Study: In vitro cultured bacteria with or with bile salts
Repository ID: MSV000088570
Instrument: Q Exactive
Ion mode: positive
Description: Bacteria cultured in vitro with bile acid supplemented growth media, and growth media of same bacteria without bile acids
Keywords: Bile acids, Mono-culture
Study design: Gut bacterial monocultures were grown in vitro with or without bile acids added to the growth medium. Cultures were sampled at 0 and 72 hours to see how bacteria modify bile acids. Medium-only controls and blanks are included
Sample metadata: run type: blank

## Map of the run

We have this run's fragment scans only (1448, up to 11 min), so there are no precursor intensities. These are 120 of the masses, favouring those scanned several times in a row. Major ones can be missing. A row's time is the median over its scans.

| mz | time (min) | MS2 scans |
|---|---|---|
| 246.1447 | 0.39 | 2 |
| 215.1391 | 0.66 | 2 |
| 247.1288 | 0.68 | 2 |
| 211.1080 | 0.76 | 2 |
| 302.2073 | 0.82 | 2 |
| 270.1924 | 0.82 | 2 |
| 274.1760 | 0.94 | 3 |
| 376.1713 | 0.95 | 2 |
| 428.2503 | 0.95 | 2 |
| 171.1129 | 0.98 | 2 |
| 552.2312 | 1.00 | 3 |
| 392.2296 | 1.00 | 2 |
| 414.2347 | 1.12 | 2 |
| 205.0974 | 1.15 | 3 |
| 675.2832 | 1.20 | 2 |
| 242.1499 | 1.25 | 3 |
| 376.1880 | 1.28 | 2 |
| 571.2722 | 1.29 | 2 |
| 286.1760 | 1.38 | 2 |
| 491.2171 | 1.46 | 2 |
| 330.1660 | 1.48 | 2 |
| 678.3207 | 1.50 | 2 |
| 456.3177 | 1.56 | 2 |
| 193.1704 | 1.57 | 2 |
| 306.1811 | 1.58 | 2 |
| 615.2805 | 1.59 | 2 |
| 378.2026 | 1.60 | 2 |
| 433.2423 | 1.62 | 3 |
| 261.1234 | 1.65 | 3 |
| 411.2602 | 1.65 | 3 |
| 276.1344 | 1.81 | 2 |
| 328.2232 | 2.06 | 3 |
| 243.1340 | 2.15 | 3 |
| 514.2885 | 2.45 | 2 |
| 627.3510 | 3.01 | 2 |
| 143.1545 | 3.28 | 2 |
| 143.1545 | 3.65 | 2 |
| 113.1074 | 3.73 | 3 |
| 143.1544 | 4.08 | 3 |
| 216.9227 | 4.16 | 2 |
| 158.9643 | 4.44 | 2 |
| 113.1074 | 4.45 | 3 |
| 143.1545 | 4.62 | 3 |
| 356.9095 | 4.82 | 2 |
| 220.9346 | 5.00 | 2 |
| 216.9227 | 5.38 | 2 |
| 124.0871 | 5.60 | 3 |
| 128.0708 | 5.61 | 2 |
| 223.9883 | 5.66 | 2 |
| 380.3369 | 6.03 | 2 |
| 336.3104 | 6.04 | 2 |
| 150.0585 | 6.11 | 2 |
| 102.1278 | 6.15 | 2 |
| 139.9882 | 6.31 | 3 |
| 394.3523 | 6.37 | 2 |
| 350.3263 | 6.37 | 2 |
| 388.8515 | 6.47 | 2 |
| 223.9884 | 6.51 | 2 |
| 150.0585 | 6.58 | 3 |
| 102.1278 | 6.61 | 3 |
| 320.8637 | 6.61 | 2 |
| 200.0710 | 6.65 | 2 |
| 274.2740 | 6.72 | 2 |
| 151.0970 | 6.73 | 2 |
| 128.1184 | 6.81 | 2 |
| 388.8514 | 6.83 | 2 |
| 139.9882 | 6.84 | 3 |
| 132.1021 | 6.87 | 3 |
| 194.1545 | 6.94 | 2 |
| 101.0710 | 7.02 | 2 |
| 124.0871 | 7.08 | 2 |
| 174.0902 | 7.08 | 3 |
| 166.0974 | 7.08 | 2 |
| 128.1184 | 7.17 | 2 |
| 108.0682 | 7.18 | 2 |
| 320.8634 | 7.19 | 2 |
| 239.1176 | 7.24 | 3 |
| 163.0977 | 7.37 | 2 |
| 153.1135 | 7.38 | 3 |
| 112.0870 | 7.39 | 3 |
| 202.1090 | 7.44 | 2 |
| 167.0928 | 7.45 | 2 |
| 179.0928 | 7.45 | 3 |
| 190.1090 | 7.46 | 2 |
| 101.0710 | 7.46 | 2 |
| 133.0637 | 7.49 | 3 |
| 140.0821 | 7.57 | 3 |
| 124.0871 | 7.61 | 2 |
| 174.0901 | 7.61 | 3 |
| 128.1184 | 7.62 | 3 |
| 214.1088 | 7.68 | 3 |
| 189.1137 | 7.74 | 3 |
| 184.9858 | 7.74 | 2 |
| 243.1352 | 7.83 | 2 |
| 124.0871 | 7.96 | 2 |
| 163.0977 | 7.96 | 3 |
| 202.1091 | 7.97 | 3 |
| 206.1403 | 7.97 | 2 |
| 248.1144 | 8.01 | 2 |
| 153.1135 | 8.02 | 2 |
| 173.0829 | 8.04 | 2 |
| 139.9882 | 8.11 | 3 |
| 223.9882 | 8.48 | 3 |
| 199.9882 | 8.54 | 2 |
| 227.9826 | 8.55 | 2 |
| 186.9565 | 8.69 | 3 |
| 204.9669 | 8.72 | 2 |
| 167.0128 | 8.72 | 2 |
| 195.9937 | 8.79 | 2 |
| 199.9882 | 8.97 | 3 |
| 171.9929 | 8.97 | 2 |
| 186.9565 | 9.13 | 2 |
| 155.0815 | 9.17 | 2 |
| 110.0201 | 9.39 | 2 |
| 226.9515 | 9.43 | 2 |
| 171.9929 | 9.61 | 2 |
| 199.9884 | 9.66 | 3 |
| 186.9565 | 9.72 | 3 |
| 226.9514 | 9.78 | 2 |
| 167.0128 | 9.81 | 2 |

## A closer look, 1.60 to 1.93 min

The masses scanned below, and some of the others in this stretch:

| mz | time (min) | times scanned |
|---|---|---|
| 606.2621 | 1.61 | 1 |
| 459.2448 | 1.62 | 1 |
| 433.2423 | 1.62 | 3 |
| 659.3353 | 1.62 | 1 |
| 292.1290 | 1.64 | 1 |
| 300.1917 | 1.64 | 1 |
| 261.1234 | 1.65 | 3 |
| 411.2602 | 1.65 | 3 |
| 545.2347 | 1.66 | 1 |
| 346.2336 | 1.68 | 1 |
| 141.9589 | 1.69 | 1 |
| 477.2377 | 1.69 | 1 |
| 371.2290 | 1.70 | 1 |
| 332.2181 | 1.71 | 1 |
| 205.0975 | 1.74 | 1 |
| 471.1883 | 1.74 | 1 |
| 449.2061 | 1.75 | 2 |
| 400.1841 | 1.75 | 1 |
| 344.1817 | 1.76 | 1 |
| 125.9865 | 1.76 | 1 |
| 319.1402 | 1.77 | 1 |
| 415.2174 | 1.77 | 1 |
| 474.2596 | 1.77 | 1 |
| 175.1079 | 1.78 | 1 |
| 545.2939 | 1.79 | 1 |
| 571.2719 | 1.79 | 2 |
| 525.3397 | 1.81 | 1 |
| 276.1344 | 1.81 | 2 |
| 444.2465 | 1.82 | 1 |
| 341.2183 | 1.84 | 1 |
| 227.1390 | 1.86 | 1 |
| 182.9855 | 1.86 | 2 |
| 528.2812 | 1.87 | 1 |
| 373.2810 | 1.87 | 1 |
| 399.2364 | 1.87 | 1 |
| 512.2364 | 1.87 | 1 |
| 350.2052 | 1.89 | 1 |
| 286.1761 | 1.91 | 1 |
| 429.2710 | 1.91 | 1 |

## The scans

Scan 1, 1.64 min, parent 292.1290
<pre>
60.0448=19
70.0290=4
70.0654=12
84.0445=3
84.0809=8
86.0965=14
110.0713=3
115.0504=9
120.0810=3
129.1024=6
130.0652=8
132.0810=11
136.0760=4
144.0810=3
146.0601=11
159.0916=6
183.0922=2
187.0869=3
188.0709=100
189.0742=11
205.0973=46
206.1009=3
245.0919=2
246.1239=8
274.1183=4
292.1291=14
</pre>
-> [M+H]+ of C14H17N3O4; probably NC(CO)C(=O)NC(Cc1c[nH]c2ccccc12)C(=O)O or a near isomer.

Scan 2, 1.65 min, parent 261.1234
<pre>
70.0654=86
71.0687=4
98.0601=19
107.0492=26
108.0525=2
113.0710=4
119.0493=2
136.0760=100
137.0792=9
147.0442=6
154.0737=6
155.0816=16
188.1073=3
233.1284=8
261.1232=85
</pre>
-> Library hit: cyclo(tyrosyl-prolyl); C14H16N2O3; [M+H]+; O=C1C(Cc2ccc(O)cc2)N=C(O)C2CCCN12.

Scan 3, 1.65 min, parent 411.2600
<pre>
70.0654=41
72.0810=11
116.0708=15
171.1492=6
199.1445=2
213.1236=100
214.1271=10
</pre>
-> [M+H]+ of C20H34N4O5; probably CC(C)C(N)C(=O)NC(C(=O)N1CCCC1C(=O)N1CCCC1C(=O)O)C(C)C or a near isomer.

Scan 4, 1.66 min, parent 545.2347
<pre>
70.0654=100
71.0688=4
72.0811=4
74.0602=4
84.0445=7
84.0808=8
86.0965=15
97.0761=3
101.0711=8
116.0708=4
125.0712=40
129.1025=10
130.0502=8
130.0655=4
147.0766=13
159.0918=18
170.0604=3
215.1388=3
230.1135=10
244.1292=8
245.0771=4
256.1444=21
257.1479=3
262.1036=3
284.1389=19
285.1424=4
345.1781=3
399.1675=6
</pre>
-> Ion C25H33N6O8+, likely [M+H]+ of C25H32N6O8; structure open.
Chance of each structure for C25H32N6O8 [M+H]+:
  NC(=O)CCC(NC(=O)C(CC(=O)O)NC(=O)C(Cc1c[nH]c2ccccc12)NC(=O)C1CCCN1)C(=O)O (in silico) 22%
  not listed 78%

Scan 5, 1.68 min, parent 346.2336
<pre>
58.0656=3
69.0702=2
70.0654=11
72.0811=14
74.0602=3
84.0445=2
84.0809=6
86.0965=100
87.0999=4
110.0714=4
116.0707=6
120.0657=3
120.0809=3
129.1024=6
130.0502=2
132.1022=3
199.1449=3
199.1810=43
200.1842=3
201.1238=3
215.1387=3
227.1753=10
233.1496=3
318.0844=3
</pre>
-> [M+H]+ of C16H31N3O5; a weak lead is Leu-Leu-Thr, CC(C)CC(N)C(=O)NC(CC(C)C)C(=O)NC(C(=O)O)C(C)O or something close to it.

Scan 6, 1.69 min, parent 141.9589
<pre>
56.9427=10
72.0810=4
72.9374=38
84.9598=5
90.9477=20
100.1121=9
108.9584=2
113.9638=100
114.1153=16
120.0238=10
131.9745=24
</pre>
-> Likely inorganic or metal-containing ion.

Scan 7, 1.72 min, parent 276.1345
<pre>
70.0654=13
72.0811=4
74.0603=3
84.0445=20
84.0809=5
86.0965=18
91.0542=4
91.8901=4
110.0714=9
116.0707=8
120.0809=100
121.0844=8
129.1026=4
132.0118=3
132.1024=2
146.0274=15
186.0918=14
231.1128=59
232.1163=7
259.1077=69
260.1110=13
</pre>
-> Ion formula C14H18N3O3+; adduct and structure open.

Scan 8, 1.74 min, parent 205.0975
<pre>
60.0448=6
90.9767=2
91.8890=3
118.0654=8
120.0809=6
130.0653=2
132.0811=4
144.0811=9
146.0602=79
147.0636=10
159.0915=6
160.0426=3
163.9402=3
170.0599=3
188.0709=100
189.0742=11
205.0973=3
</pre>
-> [M+H]+, C11H12N2O2, OC(=O)C(N)Cc1c[nH]c2ccccc12, Tryptophan [level 2] Ambiguous: O=C(O)CNCc1c[nH]c2ccccc12 fits too.

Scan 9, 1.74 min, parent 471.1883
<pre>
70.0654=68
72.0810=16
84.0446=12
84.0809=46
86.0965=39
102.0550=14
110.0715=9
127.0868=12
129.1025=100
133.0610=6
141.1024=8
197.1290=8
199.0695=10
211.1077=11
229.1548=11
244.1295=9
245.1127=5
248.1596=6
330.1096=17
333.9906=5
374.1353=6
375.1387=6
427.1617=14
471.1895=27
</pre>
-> [M+Na]+ of C18H32N4O7S; a weak lead is CSCCC(NC(=O)C(NC(=O)C(N)C(C)O)C(C)O)C(=O)N1CCCC1C(=O)O or something close to it. This ion alone may not settle the call.

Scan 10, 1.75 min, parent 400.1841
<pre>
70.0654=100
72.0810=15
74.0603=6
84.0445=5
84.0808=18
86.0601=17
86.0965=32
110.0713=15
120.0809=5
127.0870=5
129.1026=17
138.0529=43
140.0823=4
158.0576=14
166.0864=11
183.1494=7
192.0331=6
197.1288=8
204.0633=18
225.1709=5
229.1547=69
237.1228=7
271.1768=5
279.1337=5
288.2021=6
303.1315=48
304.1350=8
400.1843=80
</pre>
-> [M+Na]+ of C19H27N3O5; a weak lead is Tyr-Val-Pro, CC(C)C(NC(=O)C(N)Cc1ccc(O)cc1)C(=O)N1CCCC1C(=O)O or something close to it. Class: Carboxylic acids and derivatives.

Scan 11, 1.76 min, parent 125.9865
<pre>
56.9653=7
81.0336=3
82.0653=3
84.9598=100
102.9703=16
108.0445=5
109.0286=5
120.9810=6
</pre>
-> Likely calcium adduct ion: CaC3H4NO2+.

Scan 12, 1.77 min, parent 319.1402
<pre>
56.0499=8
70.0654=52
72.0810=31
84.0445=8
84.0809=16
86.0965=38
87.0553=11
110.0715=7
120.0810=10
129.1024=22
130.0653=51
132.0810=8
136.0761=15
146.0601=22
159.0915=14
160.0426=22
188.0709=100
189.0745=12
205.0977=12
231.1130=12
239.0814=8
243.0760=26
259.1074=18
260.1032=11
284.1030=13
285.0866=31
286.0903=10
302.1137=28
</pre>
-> Losses from the precursor: NH3 to 302.1137, H2O + NH3 to 284.1030. [M+H]+ of C15H18N4O4; probably Asn-Trp, NC(=O)CC(N)C(=O)NC(Cc1c[nH]c2ccccc12)C(=O)O or a near isomer. Class: Carboxylic acids and derivatives.

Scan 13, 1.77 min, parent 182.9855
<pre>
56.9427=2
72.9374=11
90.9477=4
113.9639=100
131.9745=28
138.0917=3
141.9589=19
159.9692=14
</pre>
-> Likely inorganic or metal-containing ion.

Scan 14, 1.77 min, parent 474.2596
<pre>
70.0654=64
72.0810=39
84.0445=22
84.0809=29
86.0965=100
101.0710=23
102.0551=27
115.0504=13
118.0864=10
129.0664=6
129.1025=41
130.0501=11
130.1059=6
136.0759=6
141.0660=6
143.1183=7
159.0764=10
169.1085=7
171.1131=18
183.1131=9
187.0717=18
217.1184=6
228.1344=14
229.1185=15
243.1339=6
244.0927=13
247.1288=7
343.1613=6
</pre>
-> Small ions: 129.1025 C6H13N2O+, 86.0965 C5H12N+, 84.0809 C5H10N+, 72.0810 C4H10N+, 70.0654 C4H8N+. Candidate ion formulas, none certain: C25H36N3O6+ 0.56. The first would be C25H35N3O6 as [M+H]+. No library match.

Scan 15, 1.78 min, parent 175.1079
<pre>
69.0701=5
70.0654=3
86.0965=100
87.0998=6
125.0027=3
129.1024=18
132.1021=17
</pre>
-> Losses from the precursor: HNCO to 132.1021, CH2O2 to 129.1024. [M+H]+ of C7H14N2O3; a weak lead is 2-(carbamoylamino)-3-methylpentanoic acid, CCC(C)C(NC(N)=O)C(=O)O or something close to it.
Chance of each structure for C7H14N2O3 [M+H]+:
  2-(carbamoylamino)-3-methylpentanoic acid, CCC(C)C(NC(N)=O)C(=O)O 40%
  CC(C)CC(NC(N)=O)C(=O)O 4%
  not listed 56%

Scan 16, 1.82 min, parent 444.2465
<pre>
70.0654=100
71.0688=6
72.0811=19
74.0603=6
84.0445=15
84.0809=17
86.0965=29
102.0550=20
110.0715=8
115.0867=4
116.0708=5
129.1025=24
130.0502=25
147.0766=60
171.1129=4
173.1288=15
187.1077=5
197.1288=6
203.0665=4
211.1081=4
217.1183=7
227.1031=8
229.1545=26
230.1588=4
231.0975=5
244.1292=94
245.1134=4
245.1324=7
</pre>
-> Ion C19H34N5O7+, likely [M+H]+ of C19H33N5O7; structure open.

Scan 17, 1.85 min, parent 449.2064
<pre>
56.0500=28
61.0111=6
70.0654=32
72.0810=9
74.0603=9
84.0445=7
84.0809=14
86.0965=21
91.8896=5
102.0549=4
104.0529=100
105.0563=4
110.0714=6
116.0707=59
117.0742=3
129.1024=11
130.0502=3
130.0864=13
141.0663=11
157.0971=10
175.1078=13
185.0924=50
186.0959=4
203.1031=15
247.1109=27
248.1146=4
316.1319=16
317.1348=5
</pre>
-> Appears at about the same time as scan 9, and the two masses fit one molecule, C18H32N4O7S, as [M+Na]+ there and [M+H]+ here. [M+H]+ of C18H32N4O7S; a weak lead is CSCCC(NC(=O)C(NC(=O)C(N)C(C)O)C(C)O)C(=O)N1CCCC1C(=O)O or something close to it.

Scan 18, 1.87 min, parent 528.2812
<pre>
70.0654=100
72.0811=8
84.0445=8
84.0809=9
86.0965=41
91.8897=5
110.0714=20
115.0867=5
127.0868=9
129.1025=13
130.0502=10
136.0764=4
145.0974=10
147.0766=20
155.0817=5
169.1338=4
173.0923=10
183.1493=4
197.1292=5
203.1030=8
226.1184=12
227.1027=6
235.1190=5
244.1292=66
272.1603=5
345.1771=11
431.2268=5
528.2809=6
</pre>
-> Ion C25H39N5NaO6+, likely [M+Na]+ of C25H39N5O6; structure open. This ion alone may not settle the call.

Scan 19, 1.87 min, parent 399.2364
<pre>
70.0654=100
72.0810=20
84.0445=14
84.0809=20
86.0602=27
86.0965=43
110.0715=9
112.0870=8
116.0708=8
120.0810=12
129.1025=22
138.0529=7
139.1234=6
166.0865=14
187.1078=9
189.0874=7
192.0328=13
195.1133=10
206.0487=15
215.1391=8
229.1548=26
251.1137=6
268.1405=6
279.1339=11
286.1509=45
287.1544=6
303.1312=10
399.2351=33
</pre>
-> Small ions: 129.1025 C6H13N2O+, 86.0965 C5H12N+, 86.0602 C4H8NO+, 72.0810 C4H10N+, 70.0654 C4H8N+. No formula scored well. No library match.

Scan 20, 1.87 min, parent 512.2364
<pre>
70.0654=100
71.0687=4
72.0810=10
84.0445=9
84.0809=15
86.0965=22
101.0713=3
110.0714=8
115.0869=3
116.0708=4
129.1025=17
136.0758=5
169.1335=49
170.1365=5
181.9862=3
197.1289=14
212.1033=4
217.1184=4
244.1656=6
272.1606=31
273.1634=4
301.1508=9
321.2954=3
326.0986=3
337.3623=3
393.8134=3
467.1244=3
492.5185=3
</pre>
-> Small ions: 169.1335 C9H17N2O+, 129.1025 C6H13N2O+, 86.0965 C5H12N+, 84.0809 C5H10N+, 70.0654 C4H8N+. No formula scored well. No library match.

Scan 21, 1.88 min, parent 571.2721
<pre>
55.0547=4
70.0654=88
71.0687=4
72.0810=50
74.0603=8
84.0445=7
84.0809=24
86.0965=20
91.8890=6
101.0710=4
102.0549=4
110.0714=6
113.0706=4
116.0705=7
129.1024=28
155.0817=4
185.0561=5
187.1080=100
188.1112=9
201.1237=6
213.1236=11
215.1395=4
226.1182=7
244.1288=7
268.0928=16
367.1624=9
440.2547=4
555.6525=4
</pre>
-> Ion C24H39N6O10+, likely [M+H]+ of C24H38N6O10; structure open.

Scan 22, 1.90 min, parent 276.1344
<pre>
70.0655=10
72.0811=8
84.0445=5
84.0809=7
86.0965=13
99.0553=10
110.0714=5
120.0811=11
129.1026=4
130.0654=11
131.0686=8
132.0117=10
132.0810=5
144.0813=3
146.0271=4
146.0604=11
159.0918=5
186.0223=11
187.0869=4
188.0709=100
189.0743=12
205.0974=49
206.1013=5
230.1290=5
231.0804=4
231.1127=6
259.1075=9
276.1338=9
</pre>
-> [M+H]+ of C14H17N3O3; probably Alanyl-tryptophan, CC(N)C(=O)NC(Cc1c[nH]c2ccccc12)C(=O)O or a near isomer.

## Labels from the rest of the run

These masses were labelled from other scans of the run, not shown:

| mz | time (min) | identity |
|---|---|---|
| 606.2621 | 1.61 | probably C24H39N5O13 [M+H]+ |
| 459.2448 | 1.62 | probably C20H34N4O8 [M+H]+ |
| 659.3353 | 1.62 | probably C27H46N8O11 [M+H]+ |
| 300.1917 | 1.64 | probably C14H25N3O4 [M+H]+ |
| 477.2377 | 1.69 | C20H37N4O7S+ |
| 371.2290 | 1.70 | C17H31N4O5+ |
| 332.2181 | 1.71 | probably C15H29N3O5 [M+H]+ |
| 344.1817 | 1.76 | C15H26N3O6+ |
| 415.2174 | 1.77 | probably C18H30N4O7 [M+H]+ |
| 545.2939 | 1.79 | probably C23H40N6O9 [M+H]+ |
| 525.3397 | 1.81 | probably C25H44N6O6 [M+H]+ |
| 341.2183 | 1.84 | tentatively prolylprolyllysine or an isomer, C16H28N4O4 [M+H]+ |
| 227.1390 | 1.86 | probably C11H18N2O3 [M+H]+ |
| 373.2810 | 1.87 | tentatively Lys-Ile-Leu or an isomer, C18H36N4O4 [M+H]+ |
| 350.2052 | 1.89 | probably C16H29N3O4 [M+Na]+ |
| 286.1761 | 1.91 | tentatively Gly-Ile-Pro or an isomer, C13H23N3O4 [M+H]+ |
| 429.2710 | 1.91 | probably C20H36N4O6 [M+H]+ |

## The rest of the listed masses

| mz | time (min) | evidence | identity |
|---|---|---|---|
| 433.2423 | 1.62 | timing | probably [M+Na]+ of the molecule that gives 411.2602 (C20H34N4O5) |
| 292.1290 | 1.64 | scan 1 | likely NC(CO)C(=O)NC(Cc1c[nH]c2ccccc12)C(=O)O or an isomer, C14H17N3O4 [M+H]+ |
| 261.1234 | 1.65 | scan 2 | putatively cyclo(tyrosyl-prolyl), C14H16N2O3 [M+H]+ |
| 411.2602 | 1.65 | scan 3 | likely CC(C)C(N)C(=O)NC(C(=O)N1CCCC1C(=O)N1CCCC1C(=O)O)C(C)C or an isomer, C20H34N4O5 [M+H]+ |
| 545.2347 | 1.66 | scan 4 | probably C25H32N6O8 [M+H]+ |
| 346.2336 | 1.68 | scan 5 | tentatively Leu-Leu-Thr or an isomer, C16H31N3O5 [M+H]+ |
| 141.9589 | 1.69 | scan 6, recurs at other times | probably an inorganic or metal-containing ion (perhaps background, or a peak's tail) |
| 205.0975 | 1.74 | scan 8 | putatively Tryptophan or an isomer, C11H12N2O2 [M+H]+ |
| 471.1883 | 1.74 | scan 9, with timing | probably [M+Na]+ of the molecule that gives 449.2061 (C18H32N4O7S) |
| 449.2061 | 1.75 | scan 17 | tentatively CSCCC(NC(=O)C(NC(=O)C(N)C(C)O)C(C)O)C(=O)N1CCCC1C(=O)O or an isomer, C18H32N4O7S [M+H]+ |
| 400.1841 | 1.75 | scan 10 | tentatively Tyr-Val-Pro or an isomer, C19H27N3O5 [M+Na]+ |
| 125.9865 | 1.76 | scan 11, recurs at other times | probably a calcium adduct ion (perhaps background, or a peak's tail) |
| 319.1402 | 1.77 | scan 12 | likely Asn-Trp or an isomer, C15H18N4O4 [M+H]+ |
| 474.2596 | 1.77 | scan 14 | unlabelled |
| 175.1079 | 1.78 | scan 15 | tentatively 2-(carbamoylamino)-3-methylpentanoic acid or an isomer, C7H14N2O3 [M+H]+ |
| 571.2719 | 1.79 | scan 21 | probably C24H38N6O10 [M+H]+ |
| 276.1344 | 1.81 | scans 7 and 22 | likely Alanyl-tryptophan or an isomer, C14H17N3O3 [M+H]+ |
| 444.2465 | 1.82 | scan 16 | probably C19H33N5O7 [M+H]+ |
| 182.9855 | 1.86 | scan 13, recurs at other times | probably an inorganic or metal-containing ion (perhaps background, or a peak's tail) |
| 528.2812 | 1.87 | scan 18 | probably C25H39N5O6 [M+Na]+ |
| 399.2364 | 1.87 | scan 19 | unlabelled |
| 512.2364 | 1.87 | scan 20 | unlabelled |

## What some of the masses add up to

- At 1.65 min, 2 masses probably come from one molecule, likely CC(C)C(N)C(=O)NC(C(=O)N1CCCC1C(=O)N1CCCC1C(=O)O)C(C)C or an isomer (C20H34N4O5): 411.2602 [M+H]+ and 433.2423 [M+Na]+.
- At 1.75 min, 2 masses probably come from one molecule, tentatively CSCCC(NC(=O)C(NC(=O)C(N)C(C)O)C(C)O)C(=O)N1CCCC1C(=O)O or an isomer (C18H32N4O7S): 449.2061 [M+H]+ and 471.1883 [M+Na]+.